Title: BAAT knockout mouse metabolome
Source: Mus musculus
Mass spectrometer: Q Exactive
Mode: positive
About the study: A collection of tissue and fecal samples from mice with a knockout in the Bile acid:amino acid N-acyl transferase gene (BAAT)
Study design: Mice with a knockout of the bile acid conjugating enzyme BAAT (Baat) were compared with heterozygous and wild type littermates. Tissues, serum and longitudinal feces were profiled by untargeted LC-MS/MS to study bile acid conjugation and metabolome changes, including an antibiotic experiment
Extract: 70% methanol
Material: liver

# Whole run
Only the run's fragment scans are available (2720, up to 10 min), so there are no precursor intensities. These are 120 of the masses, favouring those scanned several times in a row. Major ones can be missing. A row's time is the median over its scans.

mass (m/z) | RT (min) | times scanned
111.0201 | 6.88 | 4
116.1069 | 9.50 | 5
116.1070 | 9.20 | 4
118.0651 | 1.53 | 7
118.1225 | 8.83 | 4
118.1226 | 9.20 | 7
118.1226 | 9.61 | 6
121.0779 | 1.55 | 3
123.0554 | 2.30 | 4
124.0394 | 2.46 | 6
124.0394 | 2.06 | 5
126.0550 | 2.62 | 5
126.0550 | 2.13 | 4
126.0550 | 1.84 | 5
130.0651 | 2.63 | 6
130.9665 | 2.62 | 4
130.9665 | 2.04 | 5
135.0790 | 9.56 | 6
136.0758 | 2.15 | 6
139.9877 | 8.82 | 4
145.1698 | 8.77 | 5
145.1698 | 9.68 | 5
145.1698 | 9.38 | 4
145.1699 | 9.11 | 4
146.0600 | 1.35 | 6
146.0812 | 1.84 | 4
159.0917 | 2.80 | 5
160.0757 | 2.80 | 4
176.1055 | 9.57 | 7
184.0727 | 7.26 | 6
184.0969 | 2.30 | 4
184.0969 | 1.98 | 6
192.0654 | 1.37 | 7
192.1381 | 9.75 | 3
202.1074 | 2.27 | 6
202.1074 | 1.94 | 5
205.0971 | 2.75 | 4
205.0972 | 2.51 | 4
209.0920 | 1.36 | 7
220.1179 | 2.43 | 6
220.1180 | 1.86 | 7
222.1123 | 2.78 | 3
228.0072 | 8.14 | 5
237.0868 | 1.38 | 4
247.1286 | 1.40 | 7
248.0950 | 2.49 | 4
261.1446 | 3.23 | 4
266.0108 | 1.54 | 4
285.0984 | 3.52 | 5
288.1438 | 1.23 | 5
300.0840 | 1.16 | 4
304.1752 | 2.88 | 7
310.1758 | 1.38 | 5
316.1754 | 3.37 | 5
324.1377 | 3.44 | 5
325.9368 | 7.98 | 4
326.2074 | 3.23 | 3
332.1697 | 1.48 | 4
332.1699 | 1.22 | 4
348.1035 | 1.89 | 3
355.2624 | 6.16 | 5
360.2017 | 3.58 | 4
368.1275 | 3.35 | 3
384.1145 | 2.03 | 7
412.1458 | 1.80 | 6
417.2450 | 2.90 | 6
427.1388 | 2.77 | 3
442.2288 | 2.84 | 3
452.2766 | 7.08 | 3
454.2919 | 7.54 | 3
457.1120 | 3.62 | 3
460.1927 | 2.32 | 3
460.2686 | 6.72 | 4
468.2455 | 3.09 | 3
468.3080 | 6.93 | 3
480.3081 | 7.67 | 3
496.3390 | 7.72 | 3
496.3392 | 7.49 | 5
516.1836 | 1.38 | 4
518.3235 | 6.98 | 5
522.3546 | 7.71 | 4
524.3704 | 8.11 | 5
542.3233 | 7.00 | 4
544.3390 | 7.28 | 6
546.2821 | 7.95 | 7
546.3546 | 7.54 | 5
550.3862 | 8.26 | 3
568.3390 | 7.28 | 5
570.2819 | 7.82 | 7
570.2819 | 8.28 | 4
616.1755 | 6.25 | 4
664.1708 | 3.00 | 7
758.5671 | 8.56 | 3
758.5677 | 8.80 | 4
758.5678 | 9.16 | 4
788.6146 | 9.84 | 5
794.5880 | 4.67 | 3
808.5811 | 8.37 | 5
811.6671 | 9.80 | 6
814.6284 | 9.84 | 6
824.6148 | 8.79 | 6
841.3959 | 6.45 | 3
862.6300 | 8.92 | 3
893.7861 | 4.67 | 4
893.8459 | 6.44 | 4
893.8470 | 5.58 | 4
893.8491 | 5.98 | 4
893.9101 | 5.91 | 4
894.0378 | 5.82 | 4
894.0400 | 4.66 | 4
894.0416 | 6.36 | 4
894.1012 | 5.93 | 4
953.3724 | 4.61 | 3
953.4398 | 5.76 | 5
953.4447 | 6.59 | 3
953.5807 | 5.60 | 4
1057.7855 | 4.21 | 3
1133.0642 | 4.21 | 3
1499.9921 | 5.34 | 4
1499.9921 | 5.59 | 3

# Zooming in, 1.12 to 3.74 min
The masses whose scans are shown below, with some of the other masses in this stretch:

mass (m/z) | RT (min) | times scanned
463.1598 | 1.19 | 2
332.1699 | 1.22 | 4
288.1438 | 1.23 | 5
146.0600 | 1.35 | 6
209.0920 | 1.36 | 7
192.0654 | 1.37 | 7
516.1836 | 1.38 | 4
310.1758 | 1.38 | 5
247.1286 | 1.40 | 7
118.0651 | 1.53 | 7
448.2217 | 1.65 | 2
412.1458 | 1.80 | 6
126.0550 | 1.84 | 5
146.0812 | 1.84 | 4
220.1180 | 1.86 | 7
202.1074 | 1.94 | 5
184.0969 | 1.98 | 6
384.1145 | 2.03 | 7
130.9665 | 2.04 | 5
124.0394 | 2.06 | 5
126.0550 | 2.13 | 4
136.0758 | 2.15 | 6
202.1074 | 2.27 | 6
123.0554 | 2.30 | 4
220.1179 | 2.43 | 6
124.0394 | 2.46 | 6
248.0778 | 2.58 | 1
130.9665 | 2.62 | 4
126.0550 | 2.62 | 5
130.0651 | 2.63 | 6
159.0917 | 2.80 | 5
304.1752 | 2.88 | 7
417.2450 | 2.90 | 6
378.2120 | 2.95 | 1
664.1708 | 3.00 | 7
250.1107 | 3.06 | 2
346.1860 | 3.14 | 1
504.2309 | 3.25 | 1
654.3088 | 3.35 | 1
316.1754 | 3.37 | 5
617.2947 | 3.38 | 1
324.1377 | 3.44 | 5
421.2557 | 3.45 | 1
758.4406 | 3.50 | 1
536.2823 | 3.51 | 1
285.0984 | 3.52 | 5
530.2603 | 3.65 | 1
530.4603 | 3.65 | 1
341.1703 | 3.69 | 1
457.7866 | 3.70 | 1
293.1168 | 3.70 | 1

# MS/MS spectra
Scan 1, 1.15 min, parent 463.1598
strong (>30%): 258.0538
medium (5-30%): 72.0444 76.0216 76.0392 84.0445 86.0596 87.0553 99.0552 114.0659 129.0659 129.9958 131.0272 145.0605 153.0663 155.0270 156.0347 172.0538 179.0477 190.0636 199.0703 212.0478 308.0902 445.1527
Tentatively Oxindolylalanine, NC(CC1C(=O)Nc2ccccc21)C(=O)O (C11H12N2O3, [2M+Na]+). This ion alone may not settle the call.

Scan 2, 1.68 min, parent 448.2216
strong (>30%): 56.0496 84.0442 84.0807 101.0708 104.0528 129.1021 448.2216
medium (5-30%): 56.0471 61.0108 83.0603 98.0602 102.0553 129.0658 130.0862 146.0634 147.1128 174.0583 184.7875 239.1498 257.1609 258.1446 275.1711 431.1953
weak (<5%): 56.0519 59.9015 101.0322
Ion C18H34N5O6S+, likely [M+H]+ of C18H33N5O6S; structure open.
Ranked candidates for C18H33N5O6S [M+H]+: CSCCC(NC(C)=O)C(=O)NC(CCC(N)=O)C(=O)NC(CCCCN)C(=O)O (in silico) 19%; not listed 81%

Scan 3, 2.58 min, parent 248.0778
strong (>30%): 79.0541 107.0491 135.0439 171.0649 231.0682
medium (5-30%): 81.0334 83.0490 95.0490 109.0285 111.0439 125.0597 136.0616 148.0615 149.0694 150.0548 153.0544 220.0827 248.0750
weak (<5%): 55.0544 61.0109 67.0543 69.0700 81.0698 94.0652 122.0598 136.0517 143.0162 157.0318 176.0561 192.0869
Peaks explained: 107.0491 C7H7O+, 83.0490 C5H7O+, 79.0541 C6H7+. Best ion formula, uncertain: C10H10N5O3+.

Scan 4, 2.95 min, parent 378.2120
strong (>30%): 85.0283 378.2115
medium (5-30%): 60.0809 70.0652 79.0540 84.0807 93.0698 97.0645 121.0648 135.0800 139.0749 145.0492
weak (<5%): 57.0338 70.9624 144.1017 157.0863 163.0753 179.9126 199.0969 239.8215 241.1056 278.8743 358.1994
Formula candidates: C17H32NO8+ 0.78. If C17H32NO8+: assigned ions: 139.0749 C8H11O2+, 85.0283 C4H5O2+.

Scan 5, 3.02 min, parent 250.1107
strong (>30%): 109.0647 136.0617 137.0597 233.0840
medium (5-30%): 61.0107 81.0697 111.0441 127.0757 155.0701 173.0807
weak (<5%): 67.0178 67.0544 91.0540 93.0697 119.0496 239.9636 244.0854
Precursor loses NH3 to 233.0840. Fragment formulas: 233.0840 C10H17O4S+, 173.0807 C8H13O4+, 155.0701 C8H11O3+, 137.0597 C8H9O2+, 109.0647 C7H9O+, 81.0697 C6H9+. Ion C10H20NO4S+, likely [M+NH4]+ of C10H16O4S; structure open.

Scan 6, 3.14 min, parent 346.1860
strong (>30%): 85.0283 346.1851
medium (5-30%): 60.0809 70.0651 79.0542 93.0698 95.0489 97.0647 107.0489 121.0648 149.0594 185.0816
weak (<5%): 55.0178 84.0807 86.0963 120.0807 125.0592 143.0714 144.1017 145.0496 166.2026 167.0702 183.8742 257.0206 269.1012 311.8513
Peaks explained: 149.0594 C9H9O2+, 121.0648 C8H9O+, 85.0283 C4H5O2+. Tentatively the lipid CAR 9:2;O3 (C16H27NO7, [M+H]+).

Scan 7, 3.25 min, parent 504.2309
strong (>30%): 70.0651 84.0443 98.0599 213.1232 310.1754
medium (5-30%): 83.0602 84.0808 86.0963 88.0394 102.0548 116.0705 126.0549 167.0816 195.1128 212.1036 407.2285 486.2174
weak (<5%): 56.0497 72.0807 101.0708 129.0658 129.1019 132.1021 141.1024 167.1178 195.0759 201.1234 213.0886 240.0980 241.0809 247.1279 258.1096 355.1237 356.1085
Fragments: 310.1754 C15H24N3O4+, 213.1232 C10H17N2O3+, 126.0549 C6H8NO2+, 98.0599 C5H8NO+, 84.0443 C4H6NO+, 70.0651 C4H8N+. Ion C20H34N5O10+, likely [M+H]+ of C20H33N5O10; structure open.

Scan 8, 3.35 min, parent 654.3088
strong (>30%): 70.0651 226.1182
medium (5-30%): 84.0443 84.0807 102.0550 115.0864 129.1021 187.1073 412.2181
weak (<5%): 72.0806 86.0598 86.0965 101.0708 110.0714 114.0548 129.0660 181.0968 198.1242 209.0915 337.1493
Low-mass fragments fit 115.0864 C5H11N2O+, 102.0550 C4H8NO2+, 84.0807 C5H10N+, 84.0443 C4H6NO+, 70.0651 C4H8N+.

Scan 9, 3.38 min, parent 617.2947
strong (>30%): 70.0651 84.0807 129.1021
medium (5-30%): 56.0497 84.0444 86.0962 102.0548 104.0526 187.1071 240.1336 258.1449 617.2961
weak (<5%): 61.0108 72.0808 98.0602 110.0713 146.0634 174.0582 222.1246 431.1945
Low-mass fragments fit 102.0548 C4H8NO2+, 84.0807 C5H10N+, 84.0444 C4H6NO+, 70.0651 C4H8N+, 56.0497 C3H6N+.

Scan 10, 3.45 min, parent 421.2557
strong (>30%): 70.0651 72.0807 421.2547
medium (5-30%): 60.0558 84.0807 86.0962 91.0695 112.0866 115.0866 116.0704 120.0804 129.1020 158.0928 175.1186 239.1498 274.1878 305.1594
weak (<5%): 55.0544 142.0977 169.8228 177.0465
Fragment formulas: 274.1878 C11H24N5O3+, 175.1186 C6H15N4O2+, 112.0866 C5H10N3+, 86.0962 C5H12N+, 72.0807 C4H10N+, 70.0651 C4H8N+. Ion C20H33N6O4+, likely [M+H]+ of C20H32N6O4; structure open.
Ranked candidates for C20H32N6O4 [M+H]+: Val-Arg-Phe, CC(C)C(N)C(=O)NC(CCCN=C(N)N)C(=O)NC(Cc1ccccc1)C(=O)O 48%; not listed 52%

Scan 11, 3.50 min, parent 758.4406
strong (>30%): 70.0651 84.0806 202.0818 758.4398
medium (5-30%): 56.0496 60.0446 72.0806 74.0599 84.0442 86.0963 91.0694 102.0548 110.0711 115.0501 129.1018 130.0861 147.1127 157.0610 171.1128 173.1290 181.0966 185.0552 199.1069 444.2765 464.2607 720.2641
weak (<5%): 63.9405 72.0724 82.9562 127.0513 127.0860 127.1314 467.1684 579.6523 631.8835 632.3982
Low-mass fragments fit 86.0963 C5H12N+, 84.0806 C5H10N+, 72.0806 C4H10N+, 70.0651 C4H8N+, 60.0446 C2H6NO+.

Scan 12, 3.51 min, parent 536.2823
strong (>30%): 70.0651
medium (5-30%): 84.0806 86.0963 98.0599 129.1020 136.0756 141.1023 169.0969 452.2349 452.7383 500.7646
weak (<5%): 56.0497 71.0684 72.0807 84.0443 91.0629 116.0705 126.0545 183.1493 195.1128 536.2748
Best ion formula, uncertain: C24H38N7O7+. This ion alone may not settle the call.

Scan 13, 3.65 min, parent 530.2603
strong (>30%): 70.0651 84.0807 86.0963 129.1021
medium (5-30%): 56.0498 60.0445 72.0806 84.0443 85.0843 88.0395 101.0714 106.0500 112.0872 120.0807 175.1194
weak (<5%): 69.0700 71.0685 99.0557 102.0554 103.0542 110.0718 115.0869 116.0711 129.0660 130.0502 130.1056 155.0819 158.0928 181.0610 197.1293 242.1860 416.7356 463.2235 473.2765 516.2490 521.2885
Low-mass fragments fit 86.0963 C5H12N+, 84.0807 C5H10N+, 84.0443 C4H6NO+, 70.0651 C4H8N+, 60.0445 C2H6NO+.

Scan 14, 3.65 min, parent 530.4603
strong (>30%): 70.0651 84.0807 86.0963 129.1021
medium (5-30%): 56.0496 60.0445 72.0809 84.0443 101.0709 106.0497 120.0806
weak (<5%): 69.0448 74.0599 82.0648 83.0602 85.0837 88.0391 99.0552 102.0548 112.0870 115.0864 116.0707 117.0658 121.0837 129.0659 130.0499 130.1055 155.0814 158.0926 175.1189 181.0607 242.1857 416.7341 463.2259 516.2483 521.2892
Low-mass fragments fit 86.0963 C5H12N+, 84.0807 C5H10N+, 84.0443 C4H6NO+, 70.0651 C4H8N+, 60.0445 C2H6NO+.

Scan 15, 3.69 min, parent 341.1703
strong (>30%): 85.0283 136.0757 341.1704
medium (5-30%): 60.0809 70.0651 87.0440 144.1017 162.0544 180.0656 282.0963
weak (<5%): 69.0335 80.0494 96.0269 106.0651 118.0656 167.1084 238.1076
Precursor loses C3H9N to 282.0963. Assigned product ions: 282.0963 C13H16NO6+, 180.0656 C9H10NO3+, 162.0544 C9H8NO2+, 85.0283 C4H5O2+, 70.0651 C4H8N+, 60.0809 C3H10N+. Best ion formula, uncertain: C16H25N2O6+.

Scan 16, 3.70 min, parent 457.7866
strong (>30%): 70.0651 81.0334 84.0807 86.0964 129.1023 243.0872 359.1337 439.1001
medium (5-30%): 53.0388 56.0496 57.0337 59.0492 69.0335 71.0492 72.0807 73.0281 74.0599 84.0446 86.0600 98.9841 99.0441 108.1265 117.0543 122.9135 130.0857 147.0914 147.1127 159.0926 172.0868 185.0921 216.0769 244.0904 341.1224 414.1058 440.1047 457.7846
Low-mass fragments fit 172.0868 C10H10N3+, 86.0964 C5H12N+, 84.0807 C5H10N+, 81.0334 C5H5O+, 70.0651 C4H8N+.

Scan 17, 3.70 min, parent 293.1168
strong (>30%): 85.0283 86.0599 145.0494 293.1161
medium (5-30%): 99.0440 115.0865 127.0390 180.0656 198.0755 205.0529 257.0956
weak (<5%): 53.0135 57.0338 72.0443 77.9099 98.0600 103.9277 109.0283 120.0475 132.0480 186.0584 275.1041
Precursor loses 2 H2O to 257.0956. Formula candidates: C11H21N2O5S+ 0.73. Top candidate: [M+H]+ of C11H20N2O5S. If C11H21N2O5S+: peaks explained: 257.0956 C11H17N2O3S+, 145.0494 C6H9O4+, 115.0865 C5H11N2O+, 99.0440 C5H7O2+, 86.0599 C4H8NO+, 85.0283 C4H5O2+.

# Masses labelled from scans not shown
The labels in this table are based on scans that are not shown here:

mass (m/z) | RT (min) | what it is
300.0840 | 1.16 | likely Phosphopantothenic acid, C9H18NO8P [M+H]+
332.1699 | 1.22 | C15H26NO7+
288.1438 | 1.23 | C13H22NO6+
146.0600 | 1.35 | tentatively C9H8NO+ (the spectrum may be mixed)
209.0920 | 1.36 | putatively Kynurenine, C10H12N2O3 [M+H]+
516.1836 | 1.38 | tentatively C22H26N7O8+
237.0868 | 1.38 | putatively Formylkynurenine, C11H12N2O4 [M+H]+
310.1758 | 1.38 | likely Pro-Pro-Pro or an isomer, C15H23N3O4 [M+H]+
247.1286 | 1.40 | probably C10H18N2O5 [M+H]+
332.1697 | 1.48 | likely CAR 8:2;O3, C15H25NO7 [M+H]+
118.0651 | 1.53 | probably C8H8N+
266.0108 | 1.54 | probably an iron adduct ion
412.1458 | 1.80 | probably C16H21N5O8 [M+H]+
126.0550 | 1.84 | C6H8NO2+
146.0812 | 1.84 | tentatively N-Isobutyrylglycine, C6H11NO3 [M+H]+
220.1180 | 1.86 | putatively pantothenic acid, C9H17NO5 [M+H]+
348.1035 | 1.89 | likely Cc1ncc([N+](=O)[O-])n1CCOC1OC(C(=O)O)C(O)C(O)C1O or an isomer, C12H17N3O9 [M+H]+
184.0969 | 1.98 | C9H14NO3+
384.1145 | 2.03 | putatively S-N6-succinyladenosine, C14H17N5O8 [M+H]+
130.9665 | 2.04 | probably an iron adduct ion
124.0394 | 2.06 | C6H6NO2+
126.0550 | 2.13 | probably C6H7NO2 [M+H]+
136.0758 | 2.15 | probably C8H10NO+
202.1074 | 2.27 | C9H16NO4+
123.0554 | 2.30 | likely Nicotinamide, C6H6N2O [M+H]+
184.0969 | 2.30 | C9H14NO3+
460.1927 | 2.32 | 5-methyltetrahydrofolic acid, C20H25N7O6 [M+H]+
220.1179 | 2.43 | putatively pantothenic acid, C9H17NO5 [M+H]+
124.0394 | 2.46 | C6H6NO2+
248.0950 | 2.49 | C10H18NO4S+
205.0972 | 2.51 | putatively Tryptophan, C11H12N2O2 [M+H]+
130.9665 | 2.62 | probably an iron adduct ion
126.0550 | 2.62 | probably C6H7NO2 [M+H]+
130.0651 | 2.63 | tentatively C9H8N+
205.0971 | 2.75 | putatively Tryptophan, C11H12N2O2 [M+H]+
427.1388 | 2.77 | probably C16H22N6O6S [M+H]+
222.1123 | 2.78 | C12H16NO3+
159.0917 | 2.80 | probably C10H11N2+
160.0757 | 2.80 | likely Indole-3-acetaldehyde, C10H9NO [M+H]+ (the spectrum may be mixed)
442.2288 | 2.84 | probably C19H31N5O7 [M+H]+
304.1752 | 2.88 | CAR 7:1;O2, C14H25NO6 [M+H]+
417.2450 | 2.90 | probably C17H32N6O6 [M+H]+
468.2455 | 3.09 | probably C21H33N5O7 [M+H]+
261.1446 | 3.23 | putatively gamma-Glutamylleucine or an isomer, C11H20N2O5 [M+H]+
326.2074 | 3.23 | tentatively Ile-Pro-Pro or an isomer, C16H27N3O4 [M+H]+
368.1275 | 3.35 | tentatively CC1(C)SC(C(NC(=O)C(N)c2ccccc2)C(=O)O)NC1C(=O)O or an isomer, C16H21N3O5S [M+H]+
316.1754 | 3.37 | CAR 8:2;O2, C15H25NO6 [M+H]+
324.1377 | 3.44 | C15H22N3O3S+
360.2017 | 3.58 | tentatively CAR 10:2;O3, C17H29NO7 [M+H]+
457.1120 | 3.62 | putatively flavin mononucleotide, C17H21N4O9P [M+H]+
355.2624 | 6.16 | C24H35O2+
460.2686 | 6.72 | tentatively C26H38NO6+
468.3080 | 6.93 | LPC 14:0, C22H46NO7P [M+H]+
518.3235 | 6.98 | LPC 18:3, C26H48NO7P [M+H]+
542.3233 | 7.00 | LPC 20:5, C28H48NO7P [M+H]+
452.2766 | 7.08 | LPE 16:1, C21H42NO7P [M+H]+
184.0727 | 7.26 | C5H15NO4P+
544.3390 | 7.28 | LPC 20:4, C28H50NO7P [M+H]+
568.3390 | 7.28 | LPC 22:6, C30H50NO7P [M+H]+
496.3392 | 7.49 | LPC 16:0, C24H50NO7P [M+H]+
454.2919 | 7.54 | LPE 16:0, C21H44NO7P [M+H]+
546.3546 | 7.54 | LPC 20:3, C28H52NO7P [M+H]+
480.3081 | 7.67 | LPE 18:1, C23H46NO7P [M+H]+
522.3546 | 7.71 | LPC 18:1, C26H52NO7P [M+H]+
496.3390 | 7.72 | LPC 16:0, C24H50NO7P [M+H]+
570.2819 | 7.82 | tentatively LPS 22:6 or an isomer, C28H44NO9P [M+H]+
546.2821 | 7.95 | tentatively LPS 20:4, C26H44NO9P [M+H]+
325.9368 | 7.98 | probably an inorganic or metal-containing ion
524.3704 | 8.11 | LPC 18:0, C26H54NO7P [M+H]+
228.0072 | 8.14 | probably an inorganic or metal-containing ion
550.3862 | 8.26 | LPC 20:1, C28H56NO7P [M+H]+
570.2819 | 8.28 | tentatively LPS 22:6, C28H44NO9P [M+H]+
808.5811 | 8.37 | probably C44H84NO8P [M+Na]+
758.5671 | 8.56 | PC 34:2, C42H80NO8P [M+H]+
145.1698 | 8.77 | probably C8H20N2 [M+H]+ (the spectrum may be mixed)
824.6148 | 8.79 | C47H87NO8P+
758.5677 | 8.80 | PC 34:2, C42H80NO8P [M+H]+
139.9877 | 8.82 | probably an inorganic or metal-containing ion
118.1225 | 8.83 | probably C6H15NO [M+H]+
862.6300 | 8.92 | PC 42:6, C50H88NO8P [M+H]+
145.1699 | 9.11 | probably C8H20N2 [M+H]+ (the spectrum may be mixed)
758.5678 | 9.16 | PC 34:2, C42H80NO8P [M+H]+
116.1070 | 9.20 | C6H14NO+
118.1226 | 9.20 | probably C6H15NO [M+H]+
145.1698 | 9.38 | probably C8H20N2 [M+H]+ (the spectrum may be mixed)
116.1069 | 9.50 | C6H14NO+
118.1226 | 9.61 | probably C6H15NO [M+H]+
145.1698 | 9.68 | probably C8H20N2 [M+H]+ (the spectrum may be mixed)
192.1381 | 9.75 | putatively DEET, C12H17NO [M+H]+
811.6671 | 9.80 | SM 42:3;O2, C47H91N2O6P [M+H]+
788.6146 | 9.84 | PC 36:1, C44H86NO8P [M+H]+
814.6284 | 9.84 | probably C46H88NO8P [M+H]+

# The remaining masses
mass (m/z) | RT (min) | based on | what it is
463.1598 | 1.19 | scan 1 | tentatively Oxindolylalanine, C11H12N2O3 [2M+Na]+
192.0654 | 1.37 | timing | probably [M+H-NH3]+ of the molecule that gives 209.0920 (putatively Kynurenine)
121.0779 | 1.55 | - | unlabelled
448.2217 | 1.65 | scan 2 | probably C18H33N5O6S [M+H]+
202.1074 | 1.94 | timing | probably [M+H-H2O]+ of the molecule that gives 220.1180 (putatively pantothenic acid)
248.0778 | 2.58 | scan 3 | tentatively C10H10N5O3+
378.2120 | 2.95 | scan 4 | unlabelled
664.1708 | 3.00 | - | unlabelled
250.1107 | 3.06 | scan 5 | probably C10H16O4S [M+NH4]+
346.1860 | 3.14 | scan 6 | tentatively CAR 9:2;O3, C16H27NO7 [M+H]+
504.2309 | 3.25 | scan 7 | probably C20H33N5O10 [M+H]+
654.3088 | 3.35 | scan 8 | unlabelled
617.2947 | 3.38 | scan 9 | unlabelled
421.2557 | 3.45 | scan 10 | probably C20H32N6O4 [M+H]+
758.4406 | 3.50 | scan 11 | unlabelled
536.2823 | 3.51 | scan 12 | tentatively C24H38N7O7+
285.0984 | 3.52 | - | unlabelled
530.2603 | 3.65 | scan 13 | unlabelled
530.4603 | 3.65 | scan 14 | unlabelled
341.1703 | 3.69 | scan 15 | tentatively C16H25N2O6+
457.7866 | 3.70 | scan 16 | unlabelled
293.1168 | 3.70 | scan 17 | unlabelled
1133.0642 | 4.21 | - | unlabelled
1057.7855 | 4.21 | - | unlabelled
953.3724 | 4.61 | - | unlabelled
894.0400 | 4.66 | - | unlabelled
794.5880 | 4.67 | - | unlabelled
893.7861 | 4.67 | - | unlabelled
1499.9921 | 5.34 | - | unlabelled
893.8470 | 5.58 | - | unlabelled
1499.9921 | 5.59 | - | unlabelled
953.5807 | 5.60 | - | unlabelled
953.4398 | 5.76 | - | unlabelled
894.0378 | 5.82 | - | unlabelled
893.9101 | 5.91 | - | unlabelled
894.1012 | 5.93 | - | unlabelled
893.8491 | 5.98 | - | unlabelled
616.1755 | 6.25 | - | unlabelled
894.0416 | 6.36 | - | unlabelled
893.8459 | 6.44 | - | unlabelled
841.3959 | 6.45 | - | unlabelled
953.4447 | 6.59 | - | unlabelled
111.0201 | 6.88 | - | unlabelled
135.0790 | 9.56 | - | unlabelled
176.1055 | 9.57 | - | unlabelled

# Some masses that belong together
- At 1.36 min, 2 masses probably come from one molecule, putatively Kynurenine (C10H12N2O3): 209.0920 [M+H]+ and 192.0654 [M+H-NH3]+.
- At 1.86 min, 2 masses probably come from one molecule, putatively pantothenic acid (C9H17NO5): 220.1180 [M+H]+ and 202.1074 [M+H-H2O]+.